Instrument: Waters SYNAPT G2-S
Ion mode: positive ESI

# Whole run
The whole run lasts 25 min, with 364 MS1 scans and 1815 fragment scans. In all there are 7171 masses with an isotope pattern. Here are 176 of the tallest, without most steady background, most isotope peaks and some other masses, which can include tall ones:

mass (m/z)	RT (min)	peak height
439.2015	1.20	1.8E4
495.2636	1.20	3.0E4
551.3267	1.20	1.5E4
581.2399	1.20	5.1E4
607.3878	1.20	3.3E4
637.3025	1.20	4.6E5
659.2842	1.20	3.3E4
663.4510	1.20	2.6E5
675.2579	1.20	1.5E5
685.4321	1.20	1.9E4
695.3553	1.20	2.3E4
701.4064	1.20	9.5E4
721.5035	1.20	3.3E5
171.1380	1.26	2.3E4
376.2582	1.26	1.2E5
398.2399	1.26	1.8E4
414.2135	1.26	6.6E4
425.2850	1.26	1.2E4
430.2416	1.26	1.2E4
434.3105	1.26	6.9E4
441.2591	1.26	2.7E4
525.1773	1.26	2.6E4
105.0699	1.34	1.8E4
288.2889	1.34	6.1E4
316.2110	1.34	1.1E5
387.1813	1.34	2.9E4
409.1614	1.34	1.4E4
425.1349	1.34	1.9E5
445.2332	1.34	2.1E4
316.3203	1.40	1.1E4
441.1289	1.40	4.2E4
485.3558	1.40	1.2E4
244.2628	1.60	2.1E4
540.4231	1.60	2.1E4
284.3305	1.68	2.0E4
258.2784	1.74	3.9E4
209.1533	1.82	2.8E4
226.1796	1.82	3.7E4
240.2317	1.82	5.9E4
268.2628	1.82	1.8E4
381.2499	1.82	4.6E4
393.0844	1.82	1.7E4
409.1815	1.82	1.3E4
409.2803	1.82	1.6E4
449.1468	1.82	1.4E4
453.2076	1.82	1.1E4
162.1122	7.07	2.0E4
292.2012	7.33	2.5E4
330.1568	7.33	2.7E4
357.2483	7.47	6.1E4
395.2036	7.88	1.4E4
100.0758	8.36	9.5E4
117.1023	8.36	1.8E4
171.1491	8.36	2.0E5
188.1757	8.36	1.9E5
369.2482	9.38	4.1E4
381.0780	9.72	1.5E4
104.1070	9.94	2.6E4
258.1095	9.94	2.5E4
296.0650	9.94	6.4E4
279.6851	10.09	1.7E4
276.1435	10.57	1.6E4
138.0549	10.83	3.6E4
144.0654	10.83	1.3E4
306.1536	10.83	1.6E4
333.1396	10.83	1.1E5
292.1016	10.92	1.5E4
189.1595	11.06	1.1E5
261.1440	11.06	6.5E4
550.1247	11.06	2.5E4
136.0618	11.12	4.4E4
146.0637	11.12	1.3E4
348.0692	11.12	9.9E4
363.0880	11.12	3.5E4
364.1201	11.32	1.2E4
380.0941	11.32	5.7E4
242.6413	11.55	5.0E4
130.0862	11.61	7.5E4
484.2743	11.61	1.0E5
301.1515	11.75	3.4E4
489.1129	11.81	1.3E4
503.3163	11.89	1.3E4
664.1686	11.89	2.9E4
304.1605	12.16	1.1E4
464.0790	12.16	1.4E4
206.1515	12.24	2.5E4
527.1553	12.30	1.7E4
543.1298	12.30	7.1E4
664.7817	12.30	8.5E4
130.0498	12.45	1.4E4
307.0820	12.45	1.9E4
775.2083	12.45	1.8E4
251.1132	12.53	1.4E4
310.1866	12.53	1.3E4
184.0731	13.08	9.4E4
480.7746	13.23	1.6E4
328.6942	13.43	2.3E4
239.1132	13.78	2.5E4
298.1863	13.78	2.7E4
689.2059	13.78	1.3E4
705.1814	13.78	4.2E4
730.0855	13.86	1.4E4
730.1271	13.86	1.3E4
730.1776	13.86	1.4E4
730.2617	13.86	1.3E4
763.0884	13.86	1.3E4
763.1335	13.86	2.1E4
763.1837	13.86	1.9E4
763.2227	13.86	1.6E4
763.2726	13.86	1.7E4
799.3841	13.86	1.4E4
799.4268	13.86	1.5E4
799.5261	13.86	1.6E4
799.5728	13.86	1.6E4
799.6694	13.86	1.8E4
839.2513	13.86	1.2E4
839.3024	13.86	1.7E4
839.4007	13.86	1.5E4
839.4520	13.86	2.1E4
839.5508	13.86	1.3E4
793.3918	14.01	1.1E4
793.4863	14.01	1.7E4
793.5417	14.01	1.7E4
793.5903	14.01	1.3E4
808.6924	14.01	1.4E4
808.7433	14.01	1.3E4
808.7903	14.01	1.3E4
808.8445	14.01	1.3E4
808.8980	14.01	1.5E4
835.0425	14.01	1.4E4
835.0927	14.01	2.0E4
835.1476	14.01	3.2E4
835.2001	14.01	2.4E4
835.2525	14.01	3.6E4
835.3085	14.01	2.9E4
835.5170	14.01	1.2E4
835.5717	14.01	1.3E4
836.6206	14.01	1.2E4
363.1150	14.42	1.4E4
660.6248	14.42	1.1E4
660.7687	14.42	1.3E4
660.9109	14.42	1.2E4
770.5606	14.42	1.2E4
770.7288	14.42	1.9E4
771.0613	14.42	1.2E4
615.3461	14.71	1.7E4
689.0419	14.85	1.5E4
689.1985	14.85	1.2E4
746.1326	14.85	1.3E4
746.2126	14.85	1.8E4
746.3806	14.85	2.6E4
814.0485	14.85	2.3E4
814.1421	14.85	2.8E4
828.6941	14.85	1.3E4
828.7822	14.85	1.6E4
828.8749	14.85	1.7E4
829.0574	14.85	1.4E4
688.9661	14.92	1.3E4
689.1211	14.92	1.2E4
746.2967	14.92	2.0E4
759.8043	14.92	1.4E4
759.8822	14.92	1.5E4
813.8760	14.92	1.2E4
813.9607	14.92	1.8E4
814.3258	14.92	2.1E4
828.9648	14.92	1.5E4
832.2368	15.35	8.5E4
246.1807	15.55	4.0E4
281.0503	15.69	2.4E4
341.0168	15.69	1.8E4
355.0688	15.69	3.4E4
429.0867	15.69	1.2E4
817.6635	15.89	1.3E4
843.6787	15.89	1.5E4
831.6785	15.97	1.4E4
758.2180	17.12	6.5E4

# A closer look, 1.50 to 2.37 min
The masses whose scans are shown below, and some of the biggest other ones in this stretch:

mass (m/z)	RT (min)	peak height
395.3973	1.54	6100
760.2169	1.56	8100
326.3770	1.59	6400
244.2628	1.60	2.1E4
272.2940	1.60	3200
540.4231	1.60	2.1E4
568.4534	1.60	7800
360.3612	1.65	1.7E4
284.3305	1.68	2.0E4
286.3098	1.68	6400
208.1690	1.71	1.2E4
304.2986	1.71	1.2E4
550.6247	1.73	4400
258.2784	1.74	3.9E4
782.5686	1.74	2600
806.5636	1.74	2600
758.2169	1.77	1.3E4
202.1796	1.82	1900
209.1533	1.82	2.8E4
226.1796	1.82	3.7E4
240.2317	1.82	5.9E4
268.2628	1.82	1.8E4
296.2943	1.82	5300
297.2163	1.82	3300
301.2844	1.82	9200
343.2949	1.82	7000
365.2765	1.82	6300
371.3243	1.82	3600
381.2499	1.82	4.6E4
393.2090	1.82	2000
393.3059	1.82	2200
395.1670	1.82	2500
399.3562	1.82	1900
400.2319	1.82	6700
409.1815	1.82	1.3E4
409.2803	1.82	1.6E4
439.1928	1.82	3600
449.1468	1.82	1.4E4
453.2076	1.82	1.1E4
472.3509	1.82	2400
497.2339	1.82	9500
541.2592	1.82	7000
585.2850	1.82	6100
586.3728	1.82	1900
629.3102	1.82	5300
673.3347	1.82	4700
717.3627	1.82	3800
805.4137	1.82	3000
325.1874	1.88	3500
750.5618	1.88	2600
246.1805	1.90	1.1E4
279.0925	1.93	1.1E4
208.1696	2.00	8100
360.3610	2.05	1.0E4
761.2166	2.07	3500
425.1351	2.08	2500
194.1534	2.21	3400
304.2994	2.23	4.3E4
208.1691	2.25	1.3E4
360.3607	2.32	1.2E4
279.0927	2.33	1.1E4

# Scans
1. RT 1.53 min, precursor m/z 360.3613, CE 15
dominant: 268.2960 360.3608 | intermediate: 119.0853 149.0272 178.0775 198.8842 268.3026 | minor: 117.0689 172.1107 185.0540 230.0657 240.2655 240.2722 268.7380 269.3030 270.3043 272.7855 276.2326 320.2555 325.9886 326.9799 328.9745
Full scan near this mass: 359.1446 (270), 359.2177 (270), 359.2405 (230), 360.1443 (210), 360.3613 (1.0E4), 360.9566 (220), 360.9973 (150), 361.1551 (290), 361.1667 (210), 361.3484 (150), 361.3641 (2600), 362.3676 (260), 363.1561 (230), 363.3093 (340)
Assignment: Ion formula probably C25H46N+.

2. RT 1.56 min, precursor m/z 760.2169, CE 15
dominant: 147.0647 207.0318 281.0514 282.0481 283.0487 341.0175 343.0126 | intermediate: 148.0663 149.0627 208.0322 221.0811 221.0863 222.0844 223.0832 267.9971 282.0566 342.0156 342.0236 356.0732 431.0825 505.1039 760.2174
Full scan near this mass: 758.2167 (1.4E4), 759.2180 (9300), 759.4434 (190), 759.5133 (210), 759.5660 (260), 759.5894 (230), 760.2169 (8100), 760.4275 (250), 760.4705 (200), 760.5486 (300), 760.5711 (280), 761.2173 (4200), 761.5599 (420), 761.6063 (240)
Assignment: Reads as siloxane background ion.

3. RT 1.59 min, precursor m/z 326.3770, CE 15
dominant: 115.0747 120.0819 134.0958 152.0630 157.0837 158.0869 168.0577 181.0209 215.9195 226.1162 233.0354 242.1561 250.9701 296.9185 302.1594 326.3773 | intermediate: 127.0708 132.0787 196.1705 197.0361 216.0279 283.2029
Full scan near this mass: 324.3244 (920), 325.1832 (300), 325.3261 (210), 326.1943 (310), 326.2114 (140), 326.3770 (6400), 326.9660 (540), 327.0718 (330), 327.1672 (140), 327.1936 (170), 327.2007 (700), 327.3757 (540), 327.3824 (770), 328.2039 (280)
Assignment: Ion formula probably C22H48N+. This scan alone may not settle the call. Much of the strong signal is not assigned to this ion.

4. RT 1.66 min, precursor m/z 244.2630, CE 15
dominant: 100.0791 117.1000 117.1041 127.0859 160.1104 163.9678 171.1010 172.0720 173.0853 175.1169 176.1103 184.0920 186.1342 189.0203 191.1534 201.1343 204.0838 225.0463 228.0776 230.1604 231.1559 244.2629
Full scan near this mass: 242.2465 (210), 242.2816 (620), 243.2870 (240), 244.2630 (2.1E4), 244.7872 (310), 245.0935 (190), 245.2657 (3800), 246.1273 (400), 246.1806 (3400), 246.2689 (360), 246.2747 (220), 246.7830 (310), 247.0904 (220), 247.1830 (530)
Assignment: Ion formula probably C15H34NO+. Much of the strong signal is not assigned to this ion.

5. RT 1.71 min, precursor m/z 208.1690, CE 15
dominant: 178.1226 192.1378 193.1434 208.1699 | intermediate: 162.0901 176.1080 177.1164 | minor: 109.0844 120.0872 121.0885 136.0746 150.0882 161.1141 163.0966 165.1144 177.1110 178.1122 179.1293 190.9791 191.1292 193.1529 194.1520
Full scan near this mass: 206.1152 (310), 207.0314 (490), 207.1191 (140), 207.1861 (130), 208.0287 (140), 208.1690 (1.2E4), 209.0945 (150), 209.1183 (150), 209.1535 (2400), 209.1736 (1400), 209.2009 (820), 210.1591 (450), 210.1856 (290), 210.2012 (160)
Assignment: Ion formula probably C13H22NO+. Another ion of the same compound would help confirm this.
Peaks:
m/z 178.1226 C11H16NO+ loss of C2H6
m/z 192.1378 C12H18NO+ loss of CH4
m/z 208.1699 precursor

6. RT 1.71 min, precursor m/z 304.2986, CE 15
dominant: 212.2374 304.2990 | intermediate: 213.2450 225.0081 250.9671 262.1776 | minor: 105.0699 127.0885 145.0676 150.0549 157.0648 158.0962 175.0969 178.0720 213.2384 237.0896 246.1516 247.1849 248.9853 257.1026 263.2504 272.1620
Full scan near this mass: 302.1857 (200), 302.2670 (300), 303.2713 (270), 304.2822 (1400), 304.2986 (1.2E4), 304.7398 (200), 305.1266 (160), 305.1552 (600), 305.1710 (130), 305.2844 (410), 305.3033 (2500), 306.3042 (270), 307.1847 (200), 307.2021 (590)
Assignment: Tentatively Benzododecinium, CCCCCCCCCCCC[N+](C)(C)Cc1ccccc1 or a related isomer (C21H38N, [M]+). Class: Benzene and substituted derivatives.
Peaks:
m/z 105.0699 C8H9+
m/z 212.2374 C14H30N+ loss of C7H8
m/z 304.2990 precursor
Structure candidates for C21H38N [M]+, most likely first:
Benzododecinium, CCCCCCCCCCCC[N+](C)(C)Cc1ccccc1 (0.32)
not listed (0.68)

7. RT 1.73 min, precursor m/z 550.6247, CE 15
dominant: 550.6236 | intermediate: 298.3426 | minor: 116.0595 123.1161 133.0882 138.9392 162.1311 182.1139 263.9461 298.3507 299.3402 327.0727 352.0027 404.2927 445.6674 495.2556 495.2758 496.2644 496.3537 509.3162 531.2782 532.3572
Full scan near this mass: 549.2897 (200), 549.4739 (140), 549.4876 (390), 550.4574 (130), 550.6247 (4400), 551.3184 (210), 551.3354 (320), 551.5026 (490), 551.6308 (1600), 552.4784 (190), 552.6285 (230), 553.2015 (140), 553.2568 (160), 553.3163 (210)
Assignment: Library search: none. Formula: undetermined. By mass alone: 123.1161 C9H15+.

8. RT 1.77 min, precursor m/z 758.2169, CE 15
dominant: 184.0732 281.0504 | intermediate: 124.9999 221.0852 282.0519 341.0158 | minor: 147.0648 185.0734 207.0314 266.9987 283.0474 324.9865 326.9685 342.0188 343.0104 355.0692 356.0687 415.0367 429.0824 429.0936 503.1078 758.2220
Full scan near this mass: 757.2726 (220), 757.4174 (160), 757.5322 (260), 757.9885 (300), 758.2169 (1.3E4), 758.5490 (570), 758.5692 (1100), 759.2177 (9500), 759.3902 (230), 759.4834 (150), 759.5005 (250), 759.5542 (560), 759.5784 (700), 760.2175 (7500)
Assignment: Reads as siloxane background ion.

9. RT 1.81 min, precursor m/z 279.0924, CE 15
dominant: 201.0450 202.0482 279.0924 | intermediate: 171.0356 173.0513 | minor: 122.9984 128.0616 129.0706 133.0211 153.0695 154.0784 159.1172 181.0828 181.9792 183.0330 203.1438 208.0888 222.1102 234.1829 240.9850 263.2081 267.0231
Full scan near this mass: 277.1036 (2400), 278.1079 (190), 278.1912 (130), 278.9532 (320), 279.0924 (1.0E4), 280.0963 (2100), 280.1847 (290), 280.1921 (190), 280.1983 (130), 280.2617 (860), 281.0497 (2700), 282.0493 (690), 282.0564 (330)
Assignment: Ion formula probably C18H16OP+. This scan alone may not settle the call.

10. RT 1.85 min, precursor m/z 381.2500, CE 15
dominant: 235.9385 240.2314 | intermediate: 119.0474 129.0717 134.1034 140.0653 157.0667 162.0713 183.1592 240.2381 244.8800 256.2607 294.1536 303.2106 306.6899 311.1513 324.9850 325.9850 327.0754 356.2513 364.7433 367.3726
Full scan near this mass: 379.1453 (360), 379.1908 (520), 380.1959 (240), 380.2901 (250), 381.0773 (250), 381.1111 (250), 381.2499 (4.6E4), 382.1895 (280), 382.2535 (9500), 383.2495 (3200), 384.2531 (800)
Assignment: Ion formula probably C19H38KN2O3+. Another ion of the same compound would help confirm this. Much of the strong signal is not assigned to this ion.

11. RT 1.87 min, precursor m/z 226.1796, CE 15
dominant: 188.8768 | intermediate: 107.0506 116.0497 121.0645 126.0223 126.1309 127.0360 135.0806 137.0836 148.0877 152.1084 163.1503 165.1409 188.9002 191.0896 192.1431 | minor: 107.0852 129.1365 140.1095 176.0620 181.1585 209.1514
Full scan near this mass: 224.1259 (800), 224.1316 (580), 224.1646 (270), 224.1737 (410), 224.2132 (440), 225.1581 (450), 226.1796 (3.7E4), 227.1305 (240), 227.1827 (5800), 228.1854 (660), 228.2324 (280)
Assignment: Ion formula probably C13H24NO2+. Much of the strong signal is not assigned to this ion.

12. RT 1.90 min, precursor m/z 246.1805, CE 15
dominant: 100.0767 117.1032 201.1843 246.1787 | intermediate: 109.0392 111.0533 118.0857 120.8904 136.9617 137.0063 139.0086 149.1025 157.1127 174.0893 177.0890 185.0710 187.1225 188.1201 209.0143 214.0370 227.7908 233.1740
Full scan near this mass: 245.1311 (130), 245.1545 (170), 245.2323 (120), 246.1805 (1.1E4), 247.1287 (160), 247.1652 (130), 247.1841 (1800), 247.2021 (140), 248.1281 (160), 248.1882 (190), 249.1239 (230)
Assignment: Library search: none. Formula: undetermined. By mass alone: 118.0857 C5H12NO2+.

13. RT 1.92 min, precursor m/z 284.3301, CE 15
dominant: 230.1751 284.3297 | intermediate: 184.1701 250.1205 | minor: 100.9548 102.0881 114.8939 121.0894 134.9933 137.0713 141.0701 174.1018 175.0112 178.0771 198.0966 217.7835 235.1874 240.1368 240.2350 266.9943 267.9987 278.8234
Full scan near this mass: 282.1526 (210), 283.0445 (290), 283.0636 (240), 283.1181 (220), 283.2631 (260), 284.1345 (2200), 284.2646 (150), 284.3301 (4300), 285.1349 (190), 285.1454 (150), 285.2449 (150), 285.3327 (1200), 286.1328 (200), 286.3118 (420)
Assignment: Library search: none. Formula: undetermined. The spectrum may be mixed.

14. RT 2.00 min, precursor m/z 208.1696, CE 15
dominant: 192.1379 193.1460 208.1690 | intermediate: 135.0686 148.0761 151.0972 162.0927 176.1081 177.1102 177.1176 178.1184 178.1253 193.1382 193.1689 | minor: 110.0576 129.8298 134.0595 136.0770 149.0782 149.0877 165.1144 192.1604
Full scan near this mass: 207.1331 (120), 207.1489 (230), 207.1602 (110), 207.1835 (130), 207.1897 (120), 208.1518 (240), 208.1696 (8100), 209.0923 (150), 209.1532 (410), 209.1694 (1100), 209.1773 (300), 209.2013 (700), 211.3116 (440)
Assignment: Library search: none. Candidate ion formulas, none certain: C13H22NO+ 0.09.

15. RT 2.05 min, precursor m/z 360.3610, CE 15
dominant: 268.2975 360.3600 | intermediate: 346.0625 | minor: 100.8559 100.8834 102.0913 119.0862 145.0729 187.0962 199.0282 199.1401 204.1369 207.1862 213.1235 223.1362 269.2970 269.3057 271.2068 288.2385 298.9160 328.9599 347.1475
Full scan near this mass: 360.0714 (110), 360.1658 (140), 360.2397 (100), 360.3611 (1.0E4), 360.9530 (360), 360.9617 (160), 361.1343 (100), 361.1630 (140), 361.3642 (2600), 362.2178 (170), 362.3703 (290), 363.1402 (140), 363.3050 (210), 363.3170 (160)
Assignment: Ion formula probably C25H46N+. This scan alone may not settle the call.

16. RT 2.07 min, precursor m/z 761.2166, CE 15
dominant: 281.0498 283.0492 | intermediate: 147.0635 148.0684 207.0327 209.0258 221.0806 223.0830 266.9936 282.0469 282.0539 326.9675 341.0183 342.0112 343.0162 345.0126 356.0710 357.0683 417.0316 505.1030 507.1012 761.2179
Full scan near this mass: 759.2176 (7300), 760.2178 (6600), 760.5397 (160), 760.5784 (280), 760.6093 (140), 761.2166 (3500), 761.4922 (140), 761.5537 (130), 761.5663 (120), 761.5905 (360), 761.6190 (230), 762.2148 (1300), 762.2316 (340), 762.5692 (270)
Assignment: Reads as siloxane background ion. This scan alone may not settle the call.

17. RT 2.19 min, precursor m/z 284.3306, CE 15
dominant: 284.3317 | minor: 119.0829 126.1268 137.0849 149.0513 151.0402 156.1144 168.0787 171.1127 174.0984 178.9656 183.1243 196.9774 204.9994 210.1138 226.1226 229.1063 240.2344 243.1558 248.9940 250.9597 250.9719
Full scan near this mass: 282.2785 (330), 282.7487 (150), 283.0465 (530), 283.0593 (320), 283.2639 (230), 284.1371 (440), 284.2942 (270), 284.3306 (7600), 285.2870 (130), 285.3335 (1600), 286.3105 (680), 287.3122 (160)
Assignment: Ion formula probably C19H42N+.

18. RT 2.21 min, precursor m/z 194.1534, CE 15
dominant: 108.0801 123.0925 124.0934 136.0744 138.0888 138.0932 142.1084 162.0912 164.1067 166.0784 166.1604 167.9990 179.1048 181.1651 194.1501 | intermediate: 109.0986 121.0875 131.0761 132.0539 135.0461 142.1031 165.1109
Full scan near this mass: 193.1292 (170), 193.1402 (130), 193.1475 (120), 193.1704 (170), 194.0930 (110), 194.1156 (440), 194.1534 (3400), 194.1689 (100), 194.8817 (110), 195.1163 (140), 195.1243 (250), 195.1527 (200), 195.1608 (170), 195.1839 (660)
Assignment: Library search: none. Formula: undetermined. By mass alone: 164.1067 C10H14NO+.

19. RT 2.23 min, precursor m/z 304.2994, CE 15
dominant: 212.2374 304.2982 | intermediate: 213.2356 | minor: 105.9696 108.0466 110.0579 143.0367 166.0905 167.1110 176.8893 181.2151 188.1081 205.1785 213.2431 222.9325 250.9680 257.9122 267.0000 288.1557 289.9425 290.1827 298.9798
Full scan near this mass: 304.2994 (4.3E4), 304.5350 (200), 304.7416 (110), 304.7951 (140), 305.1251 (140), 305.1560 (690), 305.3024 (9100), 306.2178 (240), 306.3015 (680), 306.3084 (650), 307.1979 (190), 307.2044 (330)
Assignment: Tentatively Benzododecinium, CCCCCCCCCCCC[N+](C)(C)Cc1ccccc1 or a related isomer (C21H38N, [M]+). Class: Benzene and substituted derivatives.
Peaks:
m/z 212.2374 C14H30N+ loss of C7H8
m/z 304.2982 precursor

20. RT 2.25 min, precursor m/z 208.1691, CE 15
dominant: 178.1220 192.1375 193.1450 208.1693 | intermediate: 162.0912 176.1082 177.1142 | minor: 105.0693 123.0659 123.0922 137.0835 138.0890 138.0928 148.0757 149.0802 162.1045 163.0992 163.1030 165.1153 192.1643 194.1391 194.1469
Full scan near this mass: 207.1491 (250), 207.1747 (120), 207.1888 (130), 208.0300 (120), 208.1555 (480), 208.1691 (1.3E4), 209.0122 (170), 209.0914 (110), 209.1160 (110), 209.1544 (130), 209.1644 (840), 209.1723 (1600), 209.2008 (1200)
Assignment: Ion formula probably C13H22NO+.
Peaks:
m/z 178.1220 C11H16NO+ loss of C2H6
m/z 192.1375 C12H18NO+ loss of CH4
m/z 193.1450 C12H19NO+•
m/z 208.1693 precursor
Structure candidates for C13H21NO [M+H]+, most likely first:
CC(C)(C)c1ccc(O)c(C(C)(C)C)n1 (in silico) (0.13)
not listed (0.87)

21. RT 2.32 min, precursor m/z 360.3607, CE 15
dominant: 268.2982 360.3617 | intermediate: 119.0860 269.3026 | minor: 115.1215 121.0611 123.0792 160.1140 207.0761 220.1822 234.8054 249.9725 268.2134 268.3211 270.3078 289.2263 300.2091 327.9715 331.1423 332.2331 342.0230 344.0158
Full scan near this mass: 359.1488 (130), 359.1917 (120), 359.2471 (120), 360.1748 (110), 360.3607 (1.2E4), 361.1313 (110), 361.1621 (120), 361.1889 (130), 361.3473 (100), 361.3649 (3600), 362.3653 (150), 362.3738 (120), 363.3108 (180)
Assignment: Ion formula probably C25H46N+.

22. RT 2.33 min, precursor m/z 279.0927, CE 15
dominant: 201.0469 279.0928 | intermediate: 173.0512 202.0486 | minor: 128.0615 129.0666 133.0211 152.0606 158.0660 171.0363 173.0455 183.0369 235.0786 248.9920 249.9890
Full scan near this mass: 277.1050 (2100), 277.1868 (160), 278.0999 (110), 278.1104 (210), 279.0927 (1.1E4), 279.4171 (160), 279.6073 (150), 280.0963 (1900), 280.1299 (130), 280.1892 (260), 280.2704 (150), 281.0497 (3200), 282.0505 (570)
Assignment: [M+H]+ of C18H15OP; best candidate, uncertain: Triphenylphosphine oxide, O=P(c1ccccc1)(c1ccccc1)c1ccccc1. Class: Benzene and substituted derivatives. This scan alone may not settle the call.
Peaks:
m/z 201.0469 C12H10OP+ loss of C6H6
m/z 279.0928 precursor
Structure candidates for C18H15OP [M+H]+, most likely first:
Triphenylphosphine oxide, O=P(c1ccccc1)(c1ccccc1)c1ccccc1 (0.70)
not listed (0.30)

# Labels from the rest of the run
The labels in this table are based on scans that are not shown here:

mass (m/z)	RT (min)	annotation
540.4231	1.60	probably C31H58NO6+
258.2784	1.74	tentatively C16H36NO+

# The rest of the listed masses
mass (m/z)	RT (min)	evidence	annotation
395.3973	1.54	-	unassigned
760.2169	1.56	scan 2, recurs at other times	probably a siloxane background ion (perhaps background, or a peak's tail)
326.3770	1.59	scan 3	tentatively C22H48N+ (the spectrum may be mixed)
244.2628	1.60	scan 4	tentatively C15H34NO+ (the spectrum may be mixed)
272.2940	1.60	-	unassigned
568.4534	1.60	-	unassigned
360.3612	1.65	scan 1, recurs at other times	tentatively C25H46N+ (perhaps background, or a peak's tail)
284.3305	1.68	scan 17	tentatively C19H42N+
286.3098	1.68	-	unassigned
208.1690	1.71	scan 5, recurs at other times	tentatively C13H22NO+ (perhaps background, or a peak's tail)
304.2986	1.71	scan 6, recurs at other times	tentatively Benzododecinium or an isomer, C21H38N [M]+, usually a lab contaminant (perhaps background, or a peak's tail)
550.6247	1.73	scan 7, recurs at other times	unassigned (perhaps background, or a peak's tail)
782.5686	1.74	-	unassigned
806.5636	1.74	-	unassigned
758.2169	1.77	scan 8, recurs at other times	probably a siloxane background ion (perhaps background, or a peak's tail)
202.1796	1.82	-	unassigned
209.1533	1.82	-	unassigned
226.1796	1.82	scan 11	tentatively C13H24NO2+ (the spectrum may be mixed)
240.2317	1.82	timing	probably an in-source fragment of the molecule that gives 381.2499 (tentatively C19H38N2O3)
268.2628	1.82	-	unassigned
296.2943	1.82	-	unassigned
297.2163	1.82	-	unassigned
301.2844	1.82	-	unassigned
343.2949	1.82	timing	probably [M+H]+ of the molecule that gives 381.2499 (tentatively C19H38N2O3)
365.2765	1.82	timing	probably [M+Na]+ of the molecule that gives 381.2499 (tentatively C19H38N2O3)
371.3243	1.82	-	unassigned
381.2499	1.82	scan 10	tentatively C19H38KN2O3+ (the spectrum may be mixed), which with 343.2949, 365.2765 and 240.2317 fits [M+K]+ of C19H38N2O3
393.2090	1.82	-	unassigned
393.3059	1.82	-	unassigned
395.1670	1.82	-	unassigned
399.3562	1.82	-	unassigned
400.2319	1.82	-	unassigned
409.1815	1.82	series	probably an ethoxylated polymer, in a series 44.026 Da apart in neutral mass
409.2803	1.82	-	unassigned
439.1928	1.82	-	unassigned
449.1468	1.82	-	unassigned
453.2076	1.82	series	probably an ethoxylated polymer, in a series 44.026 Da apart in neutral mass
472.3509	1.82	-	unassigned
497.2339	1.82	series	probably an ethoxylated polymer, in a series 44.026 Da apart in neutral mass
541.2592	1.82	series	probably an ethoxylated polymer, in a series 44.026 Da apart in neutral mass
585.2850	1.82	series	probably an ethoxylated polymer, in a series 44.026 Da apart in neutral mass
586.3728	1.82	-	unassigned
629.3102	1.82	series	probably an ethoxylated polymer, in a series 44.026 Da apart in neutral mass
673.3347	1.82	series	probably an ethoxylated polymer, in a series 44.026 Da apart in neutral mass
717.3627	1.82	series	probably an ethoxylated polymer, in a series 44.026 Da apart in neutral mass
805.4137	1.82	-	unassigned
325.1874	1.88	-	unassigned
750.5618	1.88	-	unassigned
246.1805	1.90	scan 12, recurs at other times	unassigned (perhaps background, or a peak's tail)
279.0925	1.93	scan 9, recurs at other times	tentatively C18H16OP+ (perhaps background, or a peak's tail)
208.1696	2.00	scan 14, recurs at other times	unassigned (perhaps background, or a peak's tail)
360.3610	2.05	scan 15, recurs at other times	tentatively C25H46N+ (perhaps background, or a peak's tail)
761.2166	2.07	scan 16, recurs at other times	probably a siloxane background ion (perhaps background, or a peak's tail)
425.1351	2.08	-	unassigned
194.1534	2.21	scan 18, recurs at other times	unassigned (perhaps background, or a peak's tail)
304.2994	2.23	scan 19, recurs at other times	tentatively Benzododecinium or an isomer, C21H38N [M]+, usually a lab contaminant (perhaps background, or a peak's tail)
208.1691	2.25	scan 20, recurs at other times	tentatively C13H22NO+ (perhaps background, or a peak's tail)
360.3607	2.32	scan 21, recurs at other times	tentatively C25H46N+ (perhaps background, or a peak's tail)
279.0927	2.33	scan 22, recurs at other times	tentatively Triphenylphosphine oxide, C18H15OP [M+H]+, usually a lab contaminant (perhaps background, or a peak's tail)

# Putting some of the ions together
- At 1.82 min, 4 masses probably come from one molecule, C19H38N2O3: 381.2499 [M+K]+, 343.2949 [M+H]+, 365.2765 [M+Na]+ and 240.2317 fragment.